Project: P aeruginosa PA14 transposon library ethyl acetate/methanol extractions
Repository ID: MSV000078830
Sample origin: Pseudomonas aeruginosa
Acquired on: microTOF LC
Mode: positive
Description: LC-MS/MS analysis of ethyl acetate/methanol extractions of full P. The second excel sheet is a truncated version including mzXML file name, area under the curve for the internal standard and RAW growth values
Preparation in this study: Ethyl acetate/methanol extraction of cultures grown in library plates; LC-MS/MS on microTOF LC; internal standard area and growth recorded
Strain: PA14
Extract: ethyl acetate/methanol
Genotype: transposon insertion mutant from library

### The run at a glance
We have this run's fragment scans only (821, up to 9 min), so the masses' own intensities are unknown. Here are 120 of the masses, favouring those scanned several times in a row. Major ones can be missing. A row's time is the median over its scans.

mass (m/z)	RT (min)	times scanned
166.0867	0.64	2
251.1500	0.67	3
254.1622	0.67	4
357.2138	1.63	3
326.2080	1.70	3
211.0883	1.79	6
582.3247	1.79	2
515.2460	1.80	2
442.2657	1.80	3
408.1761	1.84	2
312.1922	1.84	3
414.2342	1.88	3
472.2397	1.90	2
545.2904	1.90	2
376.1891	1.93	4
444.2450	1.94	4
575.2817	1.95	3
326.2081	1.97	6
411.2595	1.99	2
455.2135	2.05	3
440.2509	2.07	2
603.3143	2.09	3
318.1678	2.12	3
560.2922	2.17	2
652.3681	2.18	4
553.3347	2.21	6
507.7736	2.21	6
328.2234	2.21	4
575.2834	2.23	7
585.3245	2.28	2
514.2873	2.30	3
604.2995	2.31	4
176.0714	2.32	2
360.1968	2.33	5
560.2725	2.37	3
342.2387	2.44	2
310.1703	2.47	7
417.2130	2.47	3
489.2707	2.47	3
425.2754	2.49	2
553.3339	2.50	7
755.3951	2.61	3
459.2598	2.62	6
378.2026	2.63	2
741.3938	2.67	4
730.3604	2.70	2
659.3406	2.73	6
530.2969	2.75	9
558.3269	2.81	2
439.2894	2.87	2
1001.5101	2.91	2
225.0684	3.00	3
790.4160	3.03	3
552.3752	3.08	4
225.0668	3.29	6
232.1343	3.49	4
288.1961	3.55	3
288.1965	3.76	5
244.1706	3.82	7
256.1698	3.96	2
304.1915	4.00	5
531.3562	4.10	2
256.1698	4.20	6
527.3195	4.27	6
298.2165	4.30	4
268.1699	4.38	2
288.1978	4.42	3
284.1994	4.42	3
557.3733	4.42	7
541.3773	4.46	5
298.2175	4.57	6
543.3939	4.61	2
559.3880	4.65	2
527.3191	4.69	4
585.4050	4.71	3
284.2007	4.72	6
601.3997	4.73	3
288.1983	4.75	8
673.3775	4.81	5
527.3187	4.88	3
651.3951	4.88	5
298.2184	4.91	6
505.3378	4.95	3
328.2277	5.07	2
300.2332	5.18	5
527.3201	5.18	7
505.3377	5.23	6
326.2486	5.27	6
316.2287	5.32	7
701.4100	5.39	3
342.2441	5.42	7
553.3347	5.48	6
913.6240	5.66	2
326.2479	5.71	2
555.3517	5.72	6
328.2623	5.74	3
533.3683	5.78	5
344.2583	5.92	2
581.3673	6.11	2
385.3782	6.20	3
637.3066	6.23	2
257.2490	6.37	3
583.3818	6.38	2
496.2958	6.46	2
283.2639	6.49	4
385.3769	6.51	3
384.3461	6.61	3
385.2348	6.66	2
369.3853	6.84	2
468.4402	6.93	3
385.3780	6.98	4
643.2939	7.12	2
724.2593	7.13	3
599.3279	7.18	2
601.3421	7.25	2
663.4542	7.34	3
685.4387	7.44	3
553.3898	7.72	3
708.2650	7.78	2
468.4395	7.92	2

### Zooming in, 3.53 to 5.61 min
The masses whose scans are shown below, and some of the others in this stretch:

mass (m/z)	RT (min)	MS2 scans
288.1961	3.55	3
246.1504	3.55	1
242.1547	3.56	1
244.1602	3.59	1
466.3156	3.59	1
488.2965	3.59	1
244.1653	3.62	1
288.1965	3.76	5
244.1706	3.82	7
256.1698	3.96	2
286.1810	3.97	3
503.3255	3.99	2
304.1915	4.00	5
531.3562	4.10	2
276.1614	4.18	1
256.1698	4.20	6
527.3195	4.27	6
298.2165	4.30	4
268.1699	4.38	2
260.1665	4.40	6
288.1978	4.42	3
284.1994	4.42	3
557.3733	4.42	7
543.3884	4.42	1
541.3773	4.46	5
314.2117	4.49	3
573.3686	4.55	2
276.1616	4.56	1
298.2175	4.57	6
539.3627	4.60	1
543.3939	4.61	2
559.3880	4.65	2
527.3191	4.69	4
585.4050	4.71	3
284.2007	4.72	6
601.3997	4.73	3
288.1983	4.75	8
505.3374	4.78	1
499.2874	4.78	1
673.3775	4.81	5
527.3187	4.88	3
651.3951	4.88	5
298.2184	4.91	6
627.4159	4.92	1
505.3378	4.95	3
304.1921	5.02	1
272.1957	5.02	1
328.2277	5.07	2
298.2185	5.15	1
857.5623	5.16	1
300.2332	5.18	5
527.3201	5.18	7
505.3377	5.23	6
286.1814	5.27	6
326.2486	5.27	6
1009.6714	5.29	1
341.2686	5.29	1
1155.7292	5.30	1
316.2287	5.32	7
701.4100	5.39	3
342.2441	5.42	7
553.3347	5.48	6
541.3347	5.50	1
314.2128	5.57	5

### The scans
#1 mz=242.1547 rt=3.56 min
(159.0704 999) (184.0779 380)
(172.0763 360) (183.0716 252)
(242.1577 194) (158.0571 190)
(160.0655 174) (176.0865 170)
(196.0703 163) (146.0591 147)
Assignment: Best ion formula, uncertain: C16H20NO+. A better scan would help confirm this. Some main peaks are unassigned, so the spectrum may be mixed.

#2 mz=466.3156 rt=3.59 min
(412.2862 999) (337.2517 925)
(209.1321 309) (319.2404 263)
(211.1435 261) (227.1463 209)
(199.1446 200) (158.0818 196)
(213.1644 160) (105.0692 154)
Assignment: [M+H]+ of C26H43NO6, probably glycocholic acid, CC(CCC(=O)NCC(=O)O)C1CCC2C3C(O)CC4CC(O)CCC4(C)C3CC(O)C12C. Estimated probability 0.85.
Peaks:
  m/z 412.2862 C26H38NO3+
  m/z 337.2517 C24H33O+
  m/z 319.2404 C24H31+
  m/z 213.1644 C16H21+
  m/z 209.1321 C16H17+
  m/z 158.0818 C7H12NO3+ (*C(C)CCC(=O)NCC(=O)O)
  m/z 105.0692 C8H9+
Structure candidates for C26H43NO6 [M+H]+, most likely first:
  glycocholic acid, CC(CCC(=O)NCC(=O)O)C1CCC2C3C(O)CC4CC(O)CCC4(C)C3CC(O)C12C, p=85%
  none of these, p=15%

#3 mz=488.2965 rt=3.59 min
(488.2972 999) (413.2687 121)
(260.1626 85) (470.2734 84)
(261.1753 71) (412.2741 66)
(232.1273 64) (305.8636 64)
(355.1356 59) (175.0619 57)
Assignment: Elutes with scan 2, and the two masses fit one molecule, C26H43NO6, as [M+H]+ there and [M+Na]+ here. [M+Na]+ of C26H43NO6; a weak lead is glycocholic acid, CC(CCC(=O)NCC(=O)O)C1CCC2C3C(O)CC4CC(O)CCC4(C)C3CC(O)C12C or something close to it. A better scan would help confirm this. Estimated probability 0.59.
Peaks:
  m/z 488.2972 C26H43NNaO6+ (precursor)
  m/z 412.2741 C22H38NO6+
  m/z 175.0619 C7H11O5+

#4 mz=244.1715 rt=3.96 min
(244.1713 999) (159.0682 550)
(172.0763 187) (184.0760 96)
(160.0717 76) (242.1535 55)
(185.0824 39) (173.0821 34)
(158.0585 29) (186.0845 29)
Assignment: [M+H]+ of C16H21NO, probably HHQ, CCCCCCCc1cc(=O)c2ccccc2[nH]1. A better scan would help confirm this. Estimated probability 0.84.
Peaks:
  m/z 244.1713 C16H22NO+ (precursor)
  m/z 172.0763 C11H10NO+ (*CCc1cc(=O)c2ccccc2[nH]1)
  m/z 158.0585 C10H8NO+ (*Cc1cc(=O)c2ccccc2[nH]1)
Structure candidates for C16H21NO [M+H]+, most likely first:
  HHQ, CCCCCCCc1cc(=O)c2ccccc2[nH]1, p=84%
  none of these, p=16%

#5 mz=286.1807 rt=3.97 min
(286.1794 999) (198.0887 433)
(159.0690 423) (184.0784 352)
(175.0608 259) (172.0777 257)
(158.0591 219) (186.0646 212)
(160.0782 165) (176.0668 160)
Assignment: Ion formula C18H24NO2+; adduct and structure open.

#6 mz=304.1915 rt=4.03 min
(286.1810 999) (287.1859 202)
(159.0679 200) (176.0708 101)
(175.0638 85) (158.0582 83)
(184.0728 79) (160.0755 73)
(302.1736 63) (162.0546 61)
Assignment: Ion formula C18H26NO3+; adduct and structure open. A better scan would help confirm this. Estimated probability 0.98.
Peaks:
  m/z 286.1810 C18H24NO2+
  m/z 176.0708 C10H10NO2+
  m/z 162.0546 C9H8NO2+
  m/z 160.0755 C10H10NO+
  m/z 158.0582 C10H8NO+

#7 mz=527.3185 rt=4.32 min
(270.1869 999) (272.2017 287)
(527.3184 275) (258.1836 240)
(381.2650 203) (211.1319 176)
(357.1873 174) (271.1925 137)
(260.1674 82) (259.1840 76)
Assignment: Best ion formula, uncertain: C26H48NaO9+. A better scan would help confirm this. Some main peaks are unassigned, so the spectrum may be mixed.

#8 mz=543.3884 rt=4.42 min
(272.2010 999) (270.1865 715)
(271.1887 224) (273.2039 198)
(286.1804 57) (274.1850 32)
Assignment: Best ion formula, uncertain: C36H51N2O2+. Estimated probability 0.76.
Peaks:
  m/z 286.1804 C18H24NO2+
  m/z 272.2010 C18H26NO+
  m/z 270.1865 C18H24NO+

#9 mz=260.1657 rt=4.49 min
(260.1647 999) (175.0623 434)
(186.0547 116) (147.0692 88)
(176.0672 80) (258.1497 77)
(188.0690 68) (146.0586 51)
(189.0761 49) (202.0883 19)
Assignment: Likely formula C16H21NO2 ([M+H]+, ion C16H22NO2+). Estimated probability 0.79.
Peaks:
  m/z 260.1647 C16H22NO2+ (precursor)
  m/z 202.0883 C12H12NO2+
  m/z 188.0690 C11H10NO2+
  m/z 146.0586 C9H8NO+
Structure candidates for C16H21NO2 [M+H]+, most likely first:
  2-heptyl-3-hydroxy-4(1H)-Quinolone, CCCCCCCc1nc2ccccc2c(O)c1O, p=39%
  none of these, p=61%

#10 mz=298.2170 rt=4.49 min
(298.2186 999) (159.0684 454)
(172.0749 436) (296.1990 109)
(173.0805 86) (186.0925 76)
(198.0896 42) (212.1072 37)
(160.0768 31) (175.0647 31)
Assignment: [M+H]+ of C20H27NO; a weak lead is CCCCCCCCC=CCc1cc(=O)c2ccccc2[nH]1 or something close to it. Estimated probability 0.65.
Peaks:
  m/z 298.2186 C20H28NO+ (precursor)
  m/z 212.1072 C14H14NO+
  m/z 198.0896 C13H12NO+
  m/z 186.0925 C12H12NO+
  m/z 172.0749 C11H10NO+
  m/z 160.0768 C10H10NO+
Structure candidates for C20H27NO [M+H]+, most likely first:
  CCCCCCCCC=CCc1cc(=O)c2ccccc2[nH]1, p=25%
  2-[(E)-dec-1-enyl]-1-methylquinolin-4-one, CCCCCCCCC=Cc1cc(=O)c2ccccc2n1C, p=6%
  2-octyl-1-prop-1-enylquinolin-4-one, CC=Cn1c(CCCCCCCC)cc(=O)c2ccccc21, p=4%
  none of these, p=65%

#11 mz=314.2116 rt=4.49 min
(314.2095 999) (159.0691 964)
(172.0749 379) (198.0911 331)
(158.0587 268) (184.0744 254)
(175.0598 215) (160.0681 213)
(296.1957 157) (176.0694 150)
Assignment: Likely formula C20H27NO2 ([M+H]+, ion C20H28NO2+). Estimated probability 0.79. Likely class: Quinolines and derivatives.
Peaks:
  m/z 314.2095 C20H28NO2+ (precursor)
  m/z 198.0911 C13H12NO+
  m/z 176.0694 C10H10NO2+
  m/z 172.0749 C11H10NO+
  m/z 158.0587 C10H8NO+

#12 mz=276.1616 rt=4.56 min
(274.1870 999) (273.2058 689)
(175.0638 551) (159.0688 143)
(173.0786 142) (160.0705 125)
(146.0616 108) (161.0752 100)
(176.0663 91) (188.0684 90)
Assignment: Best ion formula, uncertain: C16H22NO3+. A better scan would help confirm this. Some main peaks are unassigned, so the spectrum may be mixed.

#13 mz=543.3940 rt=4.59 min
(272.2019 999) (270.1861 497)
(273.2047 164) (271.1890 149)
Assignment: Best ion formula, uncertain: C36H51N2O2+. Estimated probability 0.77.
Peaks:
  m/z 272.2019 C18H26NO+
  m/z 270.1861 C18H24NO+

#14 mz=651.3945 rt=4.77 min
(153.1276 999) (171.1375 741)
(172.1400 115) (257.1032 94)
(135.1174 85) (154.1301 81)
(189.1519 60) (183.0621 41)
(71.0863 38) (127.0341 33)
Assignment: [M+H]+ of C32H58O13; a weak lead is Rha-Rha-C10-C10, CCCCCCCC(CC(=O)O)OC(=O)CC(CCCCCCC)OC1OC(C)C(O)C(O)C1OC1OC(C)C(O)C(O)C1O or something close to it. Estimated probability 0.60. Likely class: Fatty Acyls.
Peaks:
  m/z 257.1032 C12H17O6+
  m/z 171.1375 C10H19O2+
  m/z 153.1276 C10H17O+
  m/z 135.1174 C10H15+

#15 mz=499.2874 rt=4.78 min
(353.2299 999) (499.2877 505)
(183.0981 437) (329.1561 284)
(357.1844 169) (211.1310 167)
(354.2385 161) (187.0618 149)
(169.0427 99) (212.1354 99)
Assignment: [M+Na]+ of C24H44O9; a weak lead is CCCCCCCC(CC(=O)O)OC(=O)CC(CCCCC)OC1OC(C)C(O)C(O)C1O or something close to it. Estimated probability 0.52.
Peaks:
  m/z 499.2877 C24H44NaO9+ (precursor)
  m/z 357.1844 C16H30NaO7+
  m/z 353.2299 C18H34NaO5+
  m/z 187.0618 C8H11O5+
  m/z 183.0981 C8H16NaO3+
Structure candidates for C24H44O9 [M+Na]+, most likely first:
  CCCCCCCC(CC(=O)O)OC(=O)CC(CCCCC)OC1OC(C)C(O)C(O)C1O, p=14%
  CCCCCCCC(CC(=O)OC(CCCCC)CC(=O)O)OC1OC(C)C(O)C(O)C1O (in silico), p=5%
  none of these, p=81%

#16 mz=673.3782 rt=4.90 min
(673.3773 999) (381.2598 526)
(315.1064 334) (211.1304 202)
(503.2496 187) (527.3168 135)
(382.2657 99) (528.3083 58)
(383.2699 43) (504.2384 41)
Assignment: Appears at about the same time as scan 14, and the two masses fit one molecule, C32H58O13, as [M+H]+ there and [M+Na]+ here. [M+Na]+ of C32H58O13; a weak lead is Rha-Rha-C10-C10, CCCCCCCC(CC(=O)O)OC(=O)CC(CCCCCCC)OC1OC(C)C(O)C(O)C1OC1OC(C)C(O)C(O)C1O or something close to it. Estimated probability 0.62.
Peaks:
  m/z 673.3773 C32H58NaO13+ (precursor)
  m/z 527.3168 C26H48NaO9+

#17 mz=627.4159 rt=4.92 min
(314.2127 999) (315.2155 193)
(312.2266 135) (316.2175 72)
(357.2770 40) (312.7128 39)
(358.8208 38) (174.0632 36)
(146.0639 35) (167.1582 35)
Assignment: Likely formula C20H27NO2 ([2M+H]+, ion C40H55N2O4+). This ion alone may not settle the call. Estimated probability 0.74.
Peaks:
  m/z 314.2127 C20H28NO2+

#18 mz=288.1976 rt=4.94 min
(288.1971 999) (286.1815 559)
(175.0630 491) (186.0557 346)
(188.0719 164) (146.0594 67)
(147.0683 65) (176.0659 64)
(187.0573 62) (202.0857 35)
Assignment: Likely calcium adduct ion: CaC17H30N+. Estimated probability 0.56.

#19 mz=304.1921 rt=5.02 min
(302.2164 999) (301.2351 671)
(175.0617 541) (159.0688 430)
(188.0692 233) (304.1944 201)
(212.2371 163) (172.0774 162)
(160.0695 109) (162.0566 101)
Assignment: Ion formula C18H26NO3+; adduct and structure open. Some main peaks are unassigned, so the spectrum may be mixed.

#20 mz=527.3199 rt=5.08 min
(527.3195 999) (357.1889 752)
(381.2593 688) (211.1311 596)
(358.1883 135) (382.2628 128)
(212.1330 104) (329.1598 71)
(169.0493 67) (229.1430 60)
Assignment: [M+Na]+ of C26H48O9; probably Rha-C10-C10, CCCCCCCC(CC(=O)O)OC(=O)CC(CCCCCCC)OC1OC(C)C(O)C(O)C1O or a near isomer. Estimated probability 0.79. Likely class: Fatty Acyls.
Peaks:
  m/z 527.3195 C26H48NaO9+ (precursor)
  m/z 381.2593 C20H38NaO5+
  m/z 169.0493 C8H9O4+

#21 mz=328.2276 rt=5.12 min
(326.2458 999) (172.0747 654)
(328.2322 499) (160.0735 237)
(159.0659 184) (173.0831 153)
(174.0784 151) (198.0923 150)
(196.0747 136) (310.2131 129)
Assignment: Likely formula C21H29NO2 ([M+H]+, ion C21H30NO2+).

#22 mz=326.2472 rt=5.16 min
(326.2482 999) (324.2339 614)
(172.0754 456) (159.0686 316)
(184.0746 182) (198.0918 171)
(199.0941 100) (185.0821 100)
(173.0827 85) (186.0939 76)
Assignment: Likely formula C22H31NO ([M+H]+, ion C22H32NO+). Estimated probability 0.92.
Peaks:
  m/z 326.2482 C22H32NO+ (precursor)
  m/z 198.0918 C13H12NO+
  m/z 184.0746 C12H10NO+
  m/z 172.0754 C11H10NO+

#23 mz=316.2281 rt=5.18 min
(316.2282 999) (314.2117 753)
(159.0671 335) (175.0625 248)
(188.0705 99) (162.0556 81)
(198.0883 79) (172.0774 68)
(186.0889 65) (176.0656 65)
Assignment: Likely formula C20H29NO2 ([M+H]+, ion C20H30NO2+).

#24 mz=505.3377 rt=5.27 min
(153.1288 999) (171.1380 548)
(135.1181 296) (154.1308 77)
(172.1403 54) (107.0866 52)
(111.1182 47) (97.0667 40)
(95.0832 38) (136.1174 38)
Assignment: Elutes with scan 20, and together they fit one molecule, C26H48O9, as [M+Na]+ there and [M+H]+ here. [M+H]+ of C26H48O9; probably Rha-C10-C10, CCCCCCCC(CC(=O)O)OC(=O)CC(CCCCCCC)OC1OC(C)C(O)C(O)C1O or a near isomer. Estimated probability 0.79.
Peaks:
  m/z 171.1380 C10H19O2+
  m/z 153.1288 C10H17O+
  m/z 135.1181 C10H15+
  m/z 111.1182 C8H15+
  m/z 107.0866 C8H11+

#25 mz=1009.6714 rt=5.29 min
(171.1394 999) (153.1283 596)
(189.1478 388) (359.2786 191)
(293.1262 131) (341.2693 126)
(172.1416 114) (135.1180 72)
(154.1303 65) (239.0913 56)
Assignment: [2M+H]+ of C26H48O9; a weak lead is Rha-C10-C10, CCCCCCCC(CC(=O)O)OC(=O)CC(CCCCCCC)OC1OC(C)C(O)C(O)C1O or something close to it. This ion alone may not settle the call. Estimated probability 0.64.
Peaks:
  m/z 359.2786 C20H39O5+
  m/z 341.2693 C20H37O4+
  m/z 293.1262 C12H21O8+
  m/z 239.0913 C12H15O5+
  m/z 189.1478 C10H21O3+
  m/z 171.1394 C10H19O2+
  m/z 153.1283 C10H17O+
  m/z 135.1180 C10H15+

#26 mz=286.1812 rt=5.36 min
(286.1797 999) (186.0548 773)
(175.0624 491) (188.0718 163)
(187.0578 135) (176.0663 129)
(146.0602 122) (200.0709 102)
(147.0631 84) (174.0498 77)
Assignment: Likely calcium adduct ion: CaC15H29NNa+. Estimated probability 0.79.

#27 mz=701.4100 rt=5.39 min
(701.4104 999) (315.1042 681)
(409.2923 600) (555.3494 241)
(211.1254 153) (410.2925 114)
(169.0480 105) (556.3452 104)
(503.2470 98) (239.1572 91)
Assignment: Likely formula C34H62O13 ([M+Na]+, ion C34H62NaO13+). Estimated probability 0.93.
Peaks:
  m/z 701.4104 C34H62NaO13+ (precursor)
  m/z 555.3494 C28H52NaO9+

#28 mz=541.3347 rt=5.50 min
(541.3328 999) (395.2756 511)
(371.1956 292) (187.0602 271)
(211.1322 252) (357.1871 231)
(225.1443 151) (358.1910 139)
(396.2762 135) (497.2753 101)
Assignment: Likely formula C27H50O9 ([M+Na]+, ion C27H50NaO9+). A better scan would help confirm this. Estimated probability 0.91.
Peaks:
  m/z 541.3328 C27H50NaO9+ (precursor)
  m/z 497.2753 C24H42NaO9+
  m/z 395.2756 C21H40NaO5+
  m/z 225.1443 C11H22NaO3+
  m/z 187.0602 C8H11O5+
Structure candidates for C27H50O9 [M+Na]+, most likely first:
  CCCCCCCCC(CC(=O)OC(CCCCCCC)CC(=O)O)OC1OC(C)C(O)C(O)C1O, p=6%
  CCCCCCCCC(CC(=O)O)OC(=O)CC(CCCCCCC)OC1OC(C)C(O)C(O)C1O (in silico), p=5%
  none of these, p=89%

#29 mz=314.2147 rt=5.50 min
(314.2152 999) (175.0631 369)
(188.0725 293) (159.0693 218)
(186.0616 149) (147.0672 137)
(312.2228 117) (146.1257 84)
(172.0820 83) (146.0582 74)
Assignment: Best ion formula, uncertain: C20H28NO2+. A better scan would help confirm this.

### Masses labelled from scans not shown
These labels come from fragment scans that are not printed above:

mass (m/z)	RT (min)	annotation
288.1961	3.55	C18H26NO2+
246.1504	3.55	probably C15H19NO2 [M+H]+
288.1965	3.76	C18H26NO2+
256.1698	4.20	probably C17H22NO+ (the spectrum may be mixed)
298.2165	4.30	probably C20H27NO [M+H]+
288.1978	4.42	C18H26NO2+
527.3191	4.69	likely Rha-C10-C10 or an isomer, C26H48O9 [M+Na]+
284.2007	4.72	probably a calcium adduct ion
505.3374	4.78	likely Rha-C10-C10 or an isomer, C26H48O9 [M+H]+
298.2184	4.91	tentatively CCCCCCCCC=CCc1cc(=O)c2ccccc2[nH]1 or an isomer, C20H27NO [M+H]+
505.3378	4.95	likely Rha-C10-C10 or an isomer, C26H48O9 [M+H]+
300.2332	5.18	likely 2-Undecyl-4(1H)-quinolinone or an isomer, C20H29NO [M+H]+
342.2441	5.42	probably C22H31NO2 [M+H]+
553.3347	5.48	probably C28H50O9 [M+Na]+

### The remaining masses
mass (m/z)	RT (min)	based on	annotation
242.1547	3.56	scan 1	tentatively C16H20NO+ (the spectrum may be mixed)
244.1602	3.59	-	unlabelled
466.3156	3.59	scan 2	likely glycocholic acid, C26H43NO6 [M+H]+
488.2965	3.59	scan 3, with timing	probably [M+Na]+ of the molecule that gives 466.3156 (likely glycocholic acid)
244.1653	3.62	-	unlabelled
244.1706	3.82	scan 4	likely HHQ, C16H21NO [M+H]+
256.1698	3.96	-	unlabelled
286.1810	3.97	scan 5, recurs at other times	probably C18H24NO2+ (perhaps background, or a peak's tail)
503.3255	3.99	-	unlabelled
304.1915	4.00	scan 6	probably C18H26NO3+
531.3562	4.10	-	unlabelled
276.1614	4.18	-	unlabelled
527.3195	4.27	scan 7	tentatively C26H48NaO9+ (the spectrum may be mixed)
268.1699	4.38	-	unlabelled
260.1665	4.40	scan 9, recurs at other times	probably C16H21NO2 [M+H]+ (perhaps background, or a peak's tail)
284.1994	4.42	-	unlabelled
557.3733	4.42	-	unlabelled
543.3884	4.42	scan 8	tentatively C36H51N2O2+
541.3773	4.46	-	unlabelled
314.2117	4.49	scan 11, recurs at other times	probably C20H27NO2 [M+H]+ (perhaps background, or a peak's tail)
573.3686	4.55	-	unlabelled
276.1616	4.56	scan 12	tentatively C16H22NO3+ (the spectrum may be mixed)
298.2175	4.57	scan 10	tentatively CCCCCCCCC=CCc1cc(=O)c2ccccc2[nH]1 or an isomer, C20H27NO [M+H]+
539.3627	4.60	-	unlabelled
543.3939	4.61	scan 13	tentatively C36H51N2O2+
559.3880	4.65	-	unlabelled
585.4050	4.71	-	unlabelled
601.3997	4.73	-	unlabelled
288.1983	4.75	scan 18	probably a calcium adduct ion
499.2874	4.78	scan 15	tentatively CCCCCCCC(CC(=O)O)OC(=O)CC(CCCCC)OC1OC(C)C(O)C(O)C1O or an isomer, C24H44O9 [M+Na]+
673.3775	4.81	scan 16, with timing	probably [M+Na]+ of the molecule that gives 651.3951 (tentatively Rha-Rha-C10-C10 or an isomer)
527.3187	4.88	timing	probably [M+Na]+ of the molecule that gives 505.3378 (likely Rha-C10-C10 or an isomer)
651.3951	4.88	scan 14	tentatively Rha-Rha-C10-C10 or an isomer, C32H58O13 [M+H]+
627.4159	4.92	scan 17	probably C20H27NO2 [2M+H]+
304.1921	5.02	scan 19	probably C18H26NO3+ (the spectrum may be mixed)
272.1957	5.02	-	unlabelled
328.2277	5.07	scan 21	probably C21H29NO2 [M+H]+
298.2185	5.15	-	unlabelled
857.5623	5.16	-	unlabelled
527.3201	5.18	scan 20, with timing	probably [M+Na]+ of the molecule that gives 505.3377 (likely Rha-C10-C10 or an isomer)
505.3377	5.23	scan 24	likely Rha-C10-C10 or an isomer, C26H48O9 [M+H]+
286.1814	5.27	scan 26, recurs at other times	probably a calcium adduct ion (perhaps background, or a peak's tail)
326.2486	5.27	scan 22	probably C22H31NO [M+H]+
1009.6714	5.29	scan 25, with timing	probably [2M+H]+ of the molecule that gives 505.3377 (likely Rha-C10-C10 or an isomer)
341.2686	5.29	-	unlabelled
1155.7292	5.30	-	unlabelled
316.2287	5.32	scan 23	probably C20H29NO2 [M+H]+
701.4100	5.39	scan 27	probably C34H62O13 [M+Na]+
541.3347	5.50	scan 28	probably C27H50O9 [M+Na]+
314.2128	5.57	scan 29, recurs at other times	tentatively C20H28NO2+ (perhaps background, or a peak's tail)

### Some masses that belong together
- At 3.59 min, 2 masses probably come from one molecule, likely glycocholic acid (C26H43NO6): 466.3156 [M+H]+ and 488.2965 [M+Na]+.
- At 4.88 min, 2 masses probably come from one molecule, tentatively Rha-Rha-C10-C10 or an isomer (C32H58O13): 651.3951 [M+H]+ and 673.3775 [M+Na]+.
- At 4.95 min, 2 masses probably come from one molecule, likely Rha-C10-C10 or an isomer (C26H48O9): 505.3378 [M+H]+ and 527.3187 [M+Na]+.
- At 5.23 min, 3 masses probably come from one molecule, likely Rha-C10-C10 or an isomer (C26H48O9): 505.3377 [M+H]+, 527.3201 [M+Na]+ and 1009.6714 [2M+H]+.